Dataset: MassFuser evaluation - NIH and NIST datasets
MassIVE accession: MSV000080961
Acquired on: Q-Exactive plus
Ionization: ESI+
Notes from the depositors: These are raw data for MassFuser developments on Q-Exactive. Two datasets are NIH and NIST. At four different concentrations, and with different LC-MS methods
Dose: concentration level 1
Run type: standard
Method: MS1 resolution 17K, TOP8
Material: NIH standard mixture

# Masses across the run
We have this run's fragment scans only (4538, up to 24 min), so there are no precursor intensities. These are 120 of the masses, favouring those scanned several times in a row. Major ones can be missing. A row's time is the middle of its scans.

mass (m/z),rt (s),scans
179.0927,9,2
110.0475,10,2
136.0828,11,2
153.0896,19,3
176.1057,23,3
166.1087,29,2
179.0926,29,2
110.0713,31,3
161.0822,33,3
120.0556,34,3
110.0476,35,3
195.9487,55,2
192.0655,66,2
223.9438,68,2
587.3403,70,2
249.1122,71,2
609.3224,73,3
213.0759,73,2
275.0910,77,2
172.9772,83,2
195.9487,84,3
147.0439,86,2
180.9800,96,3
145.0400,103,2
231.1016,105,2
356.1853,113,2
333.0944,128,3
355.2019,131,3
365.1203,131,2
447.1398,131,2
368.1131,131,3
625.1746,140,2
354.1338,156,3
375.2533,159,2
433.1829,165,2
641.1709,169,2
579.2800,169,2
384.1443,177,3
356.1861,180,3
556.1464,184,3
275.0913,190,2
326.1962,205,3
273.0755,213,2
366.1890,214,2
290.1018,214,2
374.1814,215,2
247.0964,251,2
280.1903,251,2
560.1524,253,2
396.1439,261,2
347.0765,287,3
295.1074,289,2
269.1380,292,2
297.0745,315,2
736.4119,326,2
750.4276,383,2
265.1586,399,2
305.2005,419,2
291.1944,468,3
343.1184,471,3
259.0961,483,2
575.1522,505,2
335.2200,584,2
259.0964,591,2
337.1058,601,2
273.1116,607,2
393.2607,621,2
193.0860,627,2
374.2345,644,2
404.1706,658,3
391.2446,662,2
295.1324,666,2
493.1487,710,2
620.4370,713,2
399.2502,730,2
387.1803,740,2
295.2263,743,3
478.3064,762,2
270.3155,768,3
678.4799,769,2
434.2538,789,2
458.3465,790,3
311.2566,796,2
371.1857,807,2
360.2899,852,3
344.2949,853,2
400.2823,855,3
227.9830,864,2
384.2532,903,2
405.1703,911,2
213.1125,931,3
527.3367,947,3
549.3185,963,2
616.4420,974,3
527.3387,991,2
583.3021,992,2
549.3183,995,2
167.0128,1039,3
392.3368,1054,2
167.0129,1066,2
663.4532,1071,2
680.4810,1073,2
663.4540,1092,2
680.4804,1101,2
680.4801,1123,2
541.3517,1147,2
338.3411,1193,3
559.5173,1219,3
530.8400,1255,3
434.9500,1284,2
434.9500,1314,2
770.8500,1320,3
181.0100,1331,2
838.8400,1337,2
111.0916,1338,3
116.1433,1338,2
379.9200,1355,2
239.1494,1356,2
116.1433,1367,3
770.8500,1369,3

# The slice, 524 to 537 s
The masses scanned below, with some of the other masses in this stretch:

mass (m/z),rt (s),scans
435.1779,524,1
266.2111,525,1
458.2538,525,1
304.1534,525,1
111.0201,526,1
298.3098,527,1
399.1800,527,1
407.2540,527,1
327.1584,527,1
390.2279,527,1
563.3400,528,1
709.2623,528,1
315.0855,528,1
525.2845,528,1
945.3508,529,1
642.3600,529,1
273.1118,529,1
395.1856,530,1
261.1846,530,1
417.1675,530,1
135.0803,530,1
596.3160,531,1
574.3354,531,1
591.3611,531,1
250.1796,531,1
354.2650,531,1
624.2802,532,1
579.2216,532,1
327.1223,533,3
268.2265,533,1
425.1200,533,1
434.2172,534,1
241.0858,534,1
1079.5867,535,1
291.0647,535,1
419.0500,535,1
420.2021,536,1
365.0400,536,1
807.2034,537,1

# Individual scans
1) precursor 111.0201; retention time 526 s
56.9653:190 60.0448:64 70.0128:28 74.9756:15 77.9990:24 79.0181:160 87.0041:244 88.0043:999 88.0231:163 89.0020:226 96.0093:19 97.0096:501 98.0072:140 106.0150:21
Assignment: Not annotated.

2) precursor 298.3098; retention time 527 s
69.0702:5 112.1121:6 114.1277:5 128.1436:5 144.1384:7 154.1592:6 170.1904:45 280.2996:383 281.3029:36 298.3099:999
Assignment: C19H40NO+; most likely C19H39NO as [M+H]+. No structure assigned.
Fragment ions: 298.3099 precursor; 280.2996 C19H38N+ (loss of H2O); 170.1904 C11H24N+ (loss of C8H16O)

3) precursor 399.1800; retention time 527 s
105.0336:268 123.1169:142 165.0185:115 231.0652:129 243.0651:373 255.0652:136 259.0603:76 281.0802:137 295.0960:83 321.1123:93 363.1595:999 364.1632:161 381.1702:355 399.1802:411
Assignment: The ion is C23H27O6+. Likely class: Benzene and substituted derivatives.
Fragment ions: 399.1802 precursor; 381.1702 C23H25O5+ (loss of H2O); 363.1595 C23H23O4+ (loss of 2 H2O); 321.1123 C20H17O4+; 295.0960 C18H15O4+ (loss of C5H12O2); 281.0802 C17H13O4+ (loss of C6H14O2); 259.0603 C14H11O5+ (loss of C9H16O); 255.0652 C15H11O4+ (loss of C8H16O2); 243.0651 C14H11O4+ (loss of C9H16O2); 231.0652 C13H11O4+ (loss of C10H16O2); 165.0185 C8H5O4+; 123.1169 C9H15+; 105.0336 C7H5O+

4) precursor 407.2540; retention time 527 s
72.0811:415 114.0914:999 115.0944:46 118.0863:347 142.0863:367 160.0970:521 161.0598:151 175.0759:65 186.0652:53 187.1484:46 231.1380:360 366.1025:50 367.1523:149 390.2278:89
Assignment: Tentatively Purpuride D, CC(=O)NC(C(=O)OC1CCC(C)(C)C2C=CC3=C(COC3=O)C12C)C(C)C (C22H31NO5, [M+NH4]+).
Fragment ions: 390.2278 C22H32NO5+ (loss of NH3); 231.1380 C15H19O2+ (loss of C7H16N2O3); 187.1484 C14H19+; 175.0759 C11H11O2+; 161.0598 C10H9O2+; 160.0970 C7H14NO3+; 142.0863 C7H12NO2+; 118.0863 C5H12NO2+; 114.0914 C6H12NO+; 72.0811 C4H10N+
Chance of each structure for C22H31NO5 [M+NH4]+: Purpuride D, CC(=O)NC(C(=O)OC1CCC(C)(C)C2C=CC3=C(COC3=O)C12C)C(C)C: 54%; not listed: 46%

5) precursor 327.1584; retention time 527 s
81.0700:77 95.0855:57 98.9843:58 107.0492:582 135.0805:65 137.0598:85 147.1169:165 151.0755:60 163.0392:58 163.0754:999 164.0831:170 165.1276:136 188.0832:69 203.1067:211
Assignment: The ion is C20H23O4+. Likely class: Dibenzylbutane lignans.
Fragment ions: 203.1067 C13H15O2+ (loss of C7H8O2); 165.1276 C11H17O+ (loss of C9H6O3); 164.0831 C10H12O2+•; 163.0754 C10H11O2+ (loss of C10H12O2); 163.0392 C9H7O3+ (loss of C11H16O); 151.0755 C9H11O2+ (loss of C11H12O2); 147.1169 C11H15+ (loss of C9H8O4); 137.0598 C8H9O2+ (loss of C12H14O2); 135.0805 C9H11O+ (loss of C11H12O3); 107.0492 C7H7O+; 95.0855 C7H11+; 81.0700 C6H9+

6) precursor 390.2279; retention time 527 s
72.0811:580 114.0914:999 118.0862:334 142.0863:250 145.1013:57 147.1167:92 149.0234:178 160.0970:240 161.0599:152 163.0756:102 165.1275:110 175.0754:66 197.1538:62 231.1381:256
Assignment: Appears at about the same time as scan 4, and together they fit one molecule, C22H31NO5, as [M+NH4]+ there and [M+H]+ here. That would make the ion C22H32NO5+.
Fragment ions: 231.1381 C15H19O2+ (loss of C7H13NO3); 175.0754 C11H11O2+; 163.0756 C10H11O2+; 161.0599 C10H9O2+; 160.0970 C7H14NO3+; 147.1167 C11H15+; 145.1013 C11H13+; 142.0863 C7H12NO2+; 118.0862 C5H12NO2+; 114.0914 C6H12NO+; 72.0811 C4H10N+

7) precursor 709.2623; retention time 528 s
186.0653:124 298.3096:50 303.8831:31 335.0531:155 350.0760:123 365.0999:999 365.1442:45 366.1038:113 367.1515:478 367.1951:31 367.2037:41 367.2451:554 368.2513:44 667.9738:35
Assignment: Candidate ion formulas, none certain: C39H42NaO11+ 0.23.

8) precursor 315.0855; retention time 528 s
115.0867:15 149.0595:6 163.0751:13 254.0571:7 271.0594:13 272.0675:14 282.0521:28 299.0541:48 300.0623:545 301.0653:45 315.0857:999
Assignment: [M+H]+ of C17H14O6; probably Jaranol, COc1cc(O)c2c(=O)c(OC)c(-c3ccc(O)cc3)oc2c1 or a near isomer. Likely class: Flavonoids.
Fragment ions: 315.0857 precursor; 300.0623 C16H12O6+•; 299.0541 C16H11O6+ (loss of CH4)
Chance of each structure for C17H14O6 [M+H]+: Jaranol, COc1cc(O)c2c(=O)c(OC)c(-c3ccc(O)cc3)oc2c1: 18%; 7,4'-Dihydroxy-3,6-dimethoxyflavone, COc1cc2c(=O)c(OC)c(-c3ccc(O)cc3)oc2cc1O: 4%; Ermanin, COc1ccc(-c2oc3cc(O)cc(O)c3c(=O)c2OC)cc1: 4%; COc1cc2oc(-c3ccc(O)cc3)c(OC)c(=O)c2cc1O (in silico): 4%; not listed: 70%

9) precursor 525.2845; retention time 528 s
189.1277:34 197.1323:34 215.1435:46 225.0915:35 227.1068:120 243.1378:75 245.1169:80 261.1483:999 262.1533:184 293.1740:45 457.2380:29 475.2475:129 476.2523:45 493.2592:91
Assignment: Ion formula probably C31H41O7+.
Fragment ions: 493.2592 C30H37O6+ (loss of CH4O); 475.2475 C30H35O5+; 293.1740 C17H25O4+; 261.1483 C16H21O3+; 245.1169 C15H17O3+; 243.1378 C16H19O2+; 227.1068 C15H15O2+; 215.1435 C15H19O+
Chance of each structure for C31H40O7 [M+H]+: COC1(C)C2=C(CC(C)(CO)C2)C(=O)C2(CCc3c(CCO)c(C)c4c(c3O2)CC(C)(C(=O)O)C4)C12CC2 (in silico): 18%; not listed: 82%

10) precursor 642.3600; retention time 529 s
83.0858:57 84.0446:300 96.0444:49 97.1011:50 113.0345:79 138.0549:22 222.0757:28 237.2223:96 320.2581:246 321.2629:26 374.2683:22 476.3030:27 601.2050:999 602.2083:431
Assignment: Fragments with one fitting formula: 113.0345 C4H5N2O2+, 97.1011 C7H13+, 84.0446 C4H6NO+, 83.0858 C6H11+. Commonly read as 84.0446 (glutamate or glutamine fragment), though other structures fit.

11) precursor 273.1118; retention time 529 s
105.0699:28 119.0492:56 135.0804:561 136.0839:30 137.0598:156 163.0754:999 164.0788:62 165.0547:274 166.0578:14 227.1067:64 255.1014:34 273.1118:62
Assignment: [M+H]+, C16H16O4, COc1ccc(C(C)C(=O)c2ccc(O)cc2O)cc1, Angolensin (r) [level 2]. Class: Phenylpropanoids and polyketides / Alpha-methyldeoxybenzoin flavonoids.
Fragment ions: 273.1118 precursor; 255.1014 C16H15O3+ (loss of H2O); 227.1067 C15H15O2+ (loss of CH2O2); 165.0547 C9H9O3+ (loss of C7H8O); 163.0754 C10H11O2+ (loss of C6H6O2); 137.0598 C8H9O2+ (loss of C8H8O2); 135.0804 C9H11O+ (loss of C7H6O3); 119.0492 C8H7O+ (loss of C8H10O3)

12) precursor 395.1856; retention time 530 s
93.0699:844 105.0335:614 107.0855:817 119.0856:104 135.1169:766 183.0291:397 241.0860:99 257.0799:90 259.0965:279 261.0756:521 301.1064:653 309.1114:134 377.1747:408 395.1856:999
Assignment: The ion is C24H27O5+.
Fragment ions: 395.1856 precursor; 377.1747 C24H25O4+ (loss of H2O); 309.1114 C19H17O4+ (loss of C5H10O); 301.1064 C17H17O5+ (loss of C7H10); 261.0756 C14H13O5+ (loss of C10H14); 259.0965 C15H15O4+ (loss of C9H12O); 257.0799 C15H13O4+ (loss of C9H14O); 241.0860 C15H13O3+ (loss of C9H14O2); 183.0291 C8H7O5+; 135.1169 C10H15+; 119.0856 C9H11+; 107.0855 C8H11+; 105.0335 C7H5O+; 93.0699 C7H9+

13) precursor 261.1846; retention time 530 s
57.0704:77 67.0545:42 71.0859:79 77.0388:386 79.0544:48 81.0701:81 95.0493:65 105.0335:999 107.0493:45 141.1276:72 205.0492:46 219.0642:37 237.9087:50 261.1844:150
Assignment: Tentatively 1-phenylundecane-1,3-dione, CCCCCCCCC(=O)CC(=O)c1ccccc1 (C17H24O2, [M+H]+).
Fragment ions: 261.1844 precursor; 141.1276 C9H17O+ (loss of C8H8O); 107.0493 C7H7O+ (loss of C10H18O); 105.0335 C7H5O+ (loss of C10H20O); 95.0493 C6H7O+ (loss of C11H18O); 81.0701 C6H9+ (loss of C11H16O2); 79.0544 C6H7+ (loss of C11H18O2); 77.0388 C6H5+ (loss of C11H20O2); 71.0859 C5H11+ (loss of C12H14O2); 67.0545 C5H7+ (loss of C12H18O2); 57.0704 C4H9+
Chance of each structure for C17H24O2 [M+H]+: 1-phenylundecane-1,3-dione, CCCCCCCCC(=O)CC(=O)c1ccccc1: 50%; 9-methyl-1-phenyldecane-1,3-dione, CC(C)CCCCCC(=O)CC(=O)c1ccccc1: 3%; not listed: 47%

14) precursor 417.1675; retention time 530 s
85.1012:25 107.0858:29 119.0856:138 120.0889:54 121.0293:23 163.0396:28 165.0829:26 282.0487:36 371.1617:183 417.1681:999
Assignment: C24H26NaO5+; most likely C24H26O5 as [M+Na]+. No structure assigned. Another ion of the same compound would help confirm this.
Fragment ions: 417.1681 precursor; 371.1617 C23H24NaO3+ (loss of CH2O2); 282.0487 C14H11NaO5+•; 163.0396 C9H7O3+; 121.0293 C7H5O2+; 119.0856 C9H11+; 107.0858 C8H11+; 85.1012 C6H13+

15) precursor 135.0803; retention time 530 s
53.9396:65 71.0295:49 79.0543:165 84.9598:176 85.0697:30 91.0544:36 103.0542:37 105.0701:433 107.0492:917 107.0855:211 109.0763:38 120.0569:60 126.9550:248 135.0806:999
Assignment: The ion is C9H11O+.
Fragment ions: 135.0806 precursor; 107.0855 C8H11+ (loss of CO); 107.0492 C7H7O+ (loss of C2H4); 105.0701 C8H9+ (loss of CH2O); 103.0542 C8H7+ (loss of CH4O); 79.0543 C6H7+ (loss of C3H4O)

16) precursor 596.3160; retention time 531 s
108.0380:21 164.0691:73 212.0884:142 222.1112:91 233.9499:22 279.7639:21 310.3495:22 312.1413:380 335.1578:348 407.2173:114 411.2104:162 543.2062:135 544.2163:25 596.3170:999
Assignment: C27H47N3NaO10+; most likely C27H47N3O10 as [M+Na]+. No structure assigned. Likely class: Peptidomimetics.
Fragment ions: 596.3170 precursor; 411.2104 C18H32N2NaO7+ (loss of C9H15NO3); 335.1578 C15H24N2NaO5+; 222.1112 C10H17NNaO3+; 164.0691 C7H11NNaO2+
Chance of each structure for C27H47N3O10 [M+Na]+: COC(=O)C(NC(=O)C(C)OC(=O)C(NC(=O)C(OC(=O)C(NC(=O)C(C)O)C(C)C)C(C)C)C(C)C)C(C)C (in silico): 15%; CC(C)CC(NC(=O)C(C)OC(=O)C(NC(=O)C(OC(=O)C(NC(=O)C(C)O)C(C)C)C(C)C)C(C)C)C(=O)O (in silico): 4%; not listed: 81%

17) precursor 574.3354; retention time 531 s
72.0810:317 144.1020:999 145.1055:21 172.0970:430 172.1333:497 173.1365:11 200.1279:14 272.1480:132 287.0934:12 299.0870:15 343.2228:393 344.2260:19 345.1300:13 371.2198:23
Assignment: Comes out with scan 16, and the two masses fit one molecule, C27H47N3O10, as [M+Na]+ there and [M+H]+ here. So this ion is probably C27H48N3O10+.
Fragment ions: 343.2228 C17H31N2O5+; 272.1480 C13H22NO5+; 172.1333 C9H18NO2+; 172.0970 C8H14NO3+; 144.1020 C7H14NO2+; 72.0810 C4H10N+
Chance of each structure for C27H47N3O10 [M+H]+: COC(=O)C(NC(=O)C(C)OC(=O)C(NC(=O)C(OC(=O)C(NC(=O)C(C)O)C(C)C)C(C)C)C(C)C)C(C)C (in silico): 9%; CC(C)CC(NC(=O)C(C)OC(=O)C(NC(=O)C(OC(=O)C(NC(=O)C(C)O)C(C)C)C(C)C)C(C)C)C(=O)O (in silico): 5%; not listed: 86%

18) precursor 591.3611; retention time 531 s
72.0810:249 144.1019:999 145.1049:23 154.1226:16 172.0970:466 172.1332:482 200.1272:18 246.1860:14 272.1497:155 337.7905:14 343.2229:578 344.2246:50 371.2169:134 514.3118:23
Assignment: Elutes with scan 16, and the two masses fit one molecule, C27H47N3O10, as [M+Na]+ there and [M+NH4]+ here. That would make the ion C27H51N4O10+.
Fragment ions: 371.2169 C18H31N2O6+; 343.2229 C17H31N2O5+; 272.1497 C13H22NO5+; 172.1332 C9H18NO2+; 172.0970 C8H14NO3+; 144.1019 C7H14NO2+; 72.0810 C4H10N+

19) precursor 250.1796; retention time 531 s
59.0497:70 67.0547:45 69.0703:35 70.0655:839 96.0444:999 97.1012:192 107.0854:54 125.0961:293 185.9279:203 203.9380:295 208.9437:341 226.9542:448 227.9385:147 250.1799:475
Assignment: The ion is C15H24NO2+. Likely class: Organooxygen compounds.
Fragment ions: 250.1799 precursor; 125.0961 C8H13O+ (loss of C7H11NO); 107.0854 C8H11+ (loss of C7H13NO2); 97.1012 C7H13+ (loss of C8H11NO2); 96.0444 C5H6NO+ (loss of C10H18O); 70.0655 C4H8N+ (loss of C11H16O2); 67.0547 C5H7+ (loss of C10H17NO2); 59.0497 C3H7O+ (loss of C12H17NO)
Chance of each structure for C15H23NO2 [M+H]+: 1-(2,3-dihydro-1H-pyrrol-1-yl)-2-methyldec-8-ene-1,3-dione, CC=CCCCCC(=O)C(C)C(=O)N1C=CCC1: 51%; not listed: 49%

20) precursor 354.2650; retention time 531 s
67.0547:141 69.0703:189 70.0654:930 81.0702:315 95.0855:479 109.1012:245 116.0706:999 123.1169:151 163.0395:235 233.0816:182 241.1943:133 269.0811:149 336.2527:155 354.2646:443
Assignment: Ion formula probably C20H36NO4+.
Fragment ions: 354.2646 precursor; 336.2527 C20H34NO3+ (loss of H2O); 241.1943 C18H25+; 163.0395 C9H7O3+; 123.1169 C9H15+; 116.0706 C5H10NO2+; 109.1012 C8H13+; 95.0855 C7H11+; 81.0702 C6H9+; 70.0654 C4H8N+; 69.0703 C5H9+; 67.0547 C5H7+

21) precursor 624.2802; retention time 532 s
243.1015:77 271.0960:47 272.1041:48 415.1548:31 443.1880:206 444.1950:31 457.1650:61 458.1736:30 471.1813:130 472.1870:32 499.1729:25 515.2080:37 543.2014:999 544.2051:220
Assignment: The ion is C34H42NO10+.
Fragment ions: 543.2014 C32H31O8+; 443.1880 C31H25NO2+•; 271.0960 C16H15O4+; 243.1015 C15H15O3+

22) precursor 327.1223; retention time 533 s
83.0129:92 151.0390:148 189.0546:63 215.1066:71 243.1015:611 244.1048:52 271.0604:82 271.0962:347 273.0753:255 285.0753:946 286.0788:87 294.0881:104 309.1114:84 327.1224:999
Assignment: Level 3: C19H18O5 | [M+H]+ | Unguinol or isomer | CC=C(C)c1cc(O)c(C)c2c1Oc1cc(O)cc(C)c1C(=O)O2. (Depsides and depsidones).
Fragment ions: 327.1224 precursor; 309.1114 C19H17O4+ (loss of H2O); 294.0881 C18H14O4+•; 285.0753 C16H13O5+ (loss of C3H6); 273.0753 C15H13O5+ (loss of C4H6); 271.0962 C16H15O4+ (loss of C3H4O); 271.0604 C15H11O5+ (loss of C4H8); 243.1015 C15H15O3+ (loss of C4H4O2); 215.1066 C14H15O2+ (loss of C5H4O3); 189.0546 C11H9O3+ (loss of C8H10O2); 151.0390 C8H7O3+ (loss of C11H12O2); 83.0129 C4H3O2+

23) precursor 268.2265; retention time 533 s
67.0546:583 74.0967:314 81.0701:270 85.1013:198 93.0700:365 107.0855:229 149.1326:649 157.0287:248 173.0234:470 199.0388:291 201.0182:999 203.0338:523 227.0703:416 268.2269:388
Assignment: Ion formula probably C16H30NO2+.
Fragment ions: 268.2269 precursor; 149.1326 C11H17+ (loss of C5H13NO2); 107.0855 C8H11+ (loss of C8H19NO2); 93.0700 C7H9+ (loss of C9H21NO2); 85.1013 C6H13+ (loss of C10H17NO2); 81.0701 C6H9+ (loss of C10H21NO2); 74.0967 C4H12N+ (loss of C12H18O2); 67.0546 C5H7+

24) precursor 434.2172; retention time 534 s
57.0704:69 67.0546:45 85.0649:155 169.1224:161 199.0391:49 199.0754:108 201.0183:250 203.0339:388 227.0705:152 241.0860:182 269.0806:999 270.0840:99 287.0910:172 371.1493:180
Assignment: C23H32NO7+; most likely C23H28O7 as [M+NH4]+. No structure assigned. Likely class: Coumarins and derivatives.
Fragment ions: 371.1493 C21H23O6+; 287.0910 C16H15O5+ (loss of C7H17NO2); 241.0860 C15H13O3+ (loss of C8H19NO4); 227.0705 C14H11O3+; 203.0339 C11H7O4+; 199.0754 C13H11O2+; 199.0391 C12H7O3+; 169.1224 C10H17O2+; 85.0649 C5H9O+; 67.0546 C5H7+; 57.0704 C4H9+
Chance of each structure for C23H28O7 [M+NH4]+: CCOC(C)(C)C(COc1c2occc2cc2ccc(=O)oc12)OC(=O)CC(C)C (in silico): 16%; not listed: 84%

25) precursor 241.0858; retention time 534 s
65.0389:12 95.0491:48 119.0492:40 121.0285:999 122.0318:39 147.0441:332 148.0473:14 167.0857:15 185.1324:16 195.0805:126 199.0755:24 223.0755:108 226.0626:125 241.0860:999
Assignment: [M+H]+ of 4'-Hydroxyflavanone (C15H12O3); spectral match. O=C1CC(c2ccc(O)cc2)Oc2ccccc21 Could also be 2',4-Dihydroxychalcone (O=C(C=Cc1ccc(O)cc1)c1ccccc1O). Belongs to Flavonoids.
Fragment ions: 241.0860 precursor; 226.0626 C14H10O3+•; 223.0755 C15H11O2+ (loss of H2O); 195.0805 C14H11O+ (loss of CH2O2); 147.0441 C9H7O2+ (loss of C6H6O); 121.0285 C7H5O2+ (loss of C8H8O)

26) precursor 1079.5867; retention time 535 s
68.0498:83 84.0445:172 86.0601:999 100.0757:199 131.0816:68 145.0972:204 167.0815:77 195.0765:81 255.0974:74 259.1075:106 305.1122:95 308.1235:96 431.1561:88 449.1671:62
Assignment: Neutral formula C51H82N8O17 ([M+H]+); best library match Pneumocandin A0, SMILES OC(=N)CC(O)C1N=C(O)C(C(O)C(O)c2ccc(O)cc2)N=C(O)C2CC(O)CN2C(=O)C(C(C)O)N=C(O)C(N=C(O)CCCCCCCCC(C)CC(C)CC)CC(O)C(O)N=C(O)C2C(O)C(C)CN2C1=O. Chain isomers are possible. Class: Carboxylic acids and derivatives.
Fragment ions: 308.1235 C14H18N3O5+; 259.1075 C14H15N2O3+; 255.0974 C11H15N2O5+; 195.0765 C9H11N2O3+; 167.0815 C8H11N2O2+; 145.0972 C6H13N2O2+; 131.0816 C5H11N2O2+; 100.0757 C5H10NO+; 86.0601 C4H8NO+; 84.0445 C4H6NO+

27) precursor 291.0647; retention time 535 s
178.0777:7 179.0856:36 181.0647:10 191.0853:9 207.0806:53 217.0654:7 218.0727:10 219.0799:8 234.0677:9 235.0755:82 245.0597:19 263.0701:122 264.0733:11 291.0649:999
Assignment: C18H11O4+; most likely C18H10O4 as [M+H]+. No structure assigned.
Fragment ions: 291.0649 precursor; 263.0701 C17H11O3+ (loss of CO); 245.0597 C17H9O2+ (loss of CH2O2); 235.0755 C16H11O2+ (loss of C2O2); 219.0799 C16H11O+ (loss of C2O3); 217.0654 C16H9O+ (loss of C2H2O3); 207.0806 C15H11O+ (loss of C3O3); 191.0853 C15H11+ (loss of C3O4)
Chance of each structure for C18H10O4 [M+H]+: 8-(2-oxochromen-8-yl)chromen-2-one, O=c1ccc2cccc(-c3cccc4ccc(=O)oc34)c2o1: 26%; Lachnanthopyrone, O=C1C(O)=Cc2coc(=O)c3ccc(-c4ccccc4)c1c23: 7%; 7-oxo-3-phenylfuro[3,2-g]chromene-5-carbaldehyde, O=Cc1cc(=O)oc2cc3occ(-c4ccccc4)c3cc12: 5%; not listed: 62%

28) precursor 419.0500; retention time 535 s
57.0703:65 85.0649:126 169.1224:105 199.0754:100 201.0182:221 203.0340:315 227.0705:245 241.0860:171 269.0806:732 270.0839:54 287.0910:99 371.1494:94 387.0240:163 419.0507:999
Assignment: Ion formula probably C18H17ClNaO8+. Another ion of the same compound would help confirm this.
Fragment ions: 419.0507 precursor; 387.0240 C17H13ClNaO7+ (loss of CH4O); 287.0910 C16H15O5+ (loss of C2H2ClNaO3); 269.0806 C16H13O4+ (loss of C2H4ClNaO4); 241.0860 C15H13O3+ (loss of C3H4ClNaO5); 227.0705 C14H11O3+ (loss of C4H6ClNaO5); 203.0340 C11H7O4+; 199.0754 C13H11O2+; 85.0649 C5H9O+; 57.0703 C4H9+

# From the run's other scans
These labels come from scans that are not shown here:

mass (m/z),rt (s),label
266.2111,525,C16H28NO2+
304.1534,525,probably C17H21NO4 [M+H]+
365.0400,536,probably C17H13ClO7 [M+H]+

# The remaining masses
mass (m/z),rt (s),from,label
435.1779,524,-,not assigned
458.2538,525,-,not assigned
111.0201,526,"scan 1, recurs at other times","not assigned (perhaps background, or a peak's tail)"
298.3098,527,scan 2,probably C19H39NO [M+H]+
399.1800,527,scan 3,C23H27O6+
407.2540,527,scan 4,"tentatively Purpuride D, C22H31NO5 [M+NH4]+"
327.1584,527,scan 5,C20H23O4+
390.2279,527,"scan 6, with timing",probably [M+H]+ of the molecule that gives 407.2540 (tentatively Purpuride D)
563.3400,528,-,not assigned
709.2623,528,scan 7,not assigned
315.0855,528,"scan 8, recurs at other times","likely Jaranol or an isomer, C17H14O6 [M+H]+ (perhaps background, or a peak's tail)"
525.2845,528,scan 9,tentatively C31H41O7+
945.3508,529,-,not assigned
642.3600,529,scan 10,not assigned
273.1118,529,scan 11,"putatively Angolensin (r), C16H16O4 [M+H]+"
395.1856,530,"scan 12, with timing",probably [M+H]+ of the molecule that gives 417.1675 (C24H26O5)
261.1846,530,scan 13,"tentatively 1-phenylundecane-1,3-dione, C17H24O2 [M+H]+"
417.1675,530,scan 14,probably C24H26O5 [M+Na]+
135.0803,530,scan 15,C9H11O+
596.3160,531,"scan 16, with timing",probably [M+Na]+ of the molecule that gives 574.3354 (C27H47N3O10)
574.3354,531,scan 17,probably C27H47N3O10 [M+H]+
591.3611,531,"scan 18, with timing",probably [M+NH4]+ of the molecule that gives 574.3354 (C27H47N3O10)
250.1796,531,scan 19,C15H24NO2+
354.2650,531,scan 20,tentatively C20H36NO4+
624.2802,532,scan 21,C34H42NO10+
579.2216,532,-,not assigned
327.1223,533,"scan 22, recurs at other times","tentatively Unguinol or an isomer, C19H18O5 [M+H]+ (perhaps background, or a peak's tail)"
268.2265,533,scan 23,tentatively C16H30NO2+
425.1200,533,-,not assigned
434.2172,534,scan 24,probably C23H28O7 [M+NH4]+
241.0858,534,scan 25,"putatively 4'-Hydroxyflavanone or an isomer, C15H12O3 [M+H]+"
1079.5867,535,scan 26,"putatively Pneumocandin A0 or an isomer, C51H82N8O17 [M+H]+"
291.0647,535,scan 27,probably C18H10O4 [M+H]+
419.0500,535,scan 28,tentatively C18H17ClNaO8+
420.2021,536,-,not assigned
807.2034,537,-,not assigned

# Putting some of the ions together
- At 527 s, 2 masses probably come from one molecule, tentatively Purpuride D (C22H31NO5): 407.2540 [M+NH4]+ and 390.2279 [M+H]+.
- At 530 s, 2 masses probably come from one molecule, C24H26O5: 417.1675 [M+Na]+ and 395.1856 [M+H]+.
- At 531 s, 3 masses probably come from one molecule, C27H47N3O10: 574.3354 [M+H]+, 596.3160 [M+Na]+ and 591.3611 [M+NH4]+.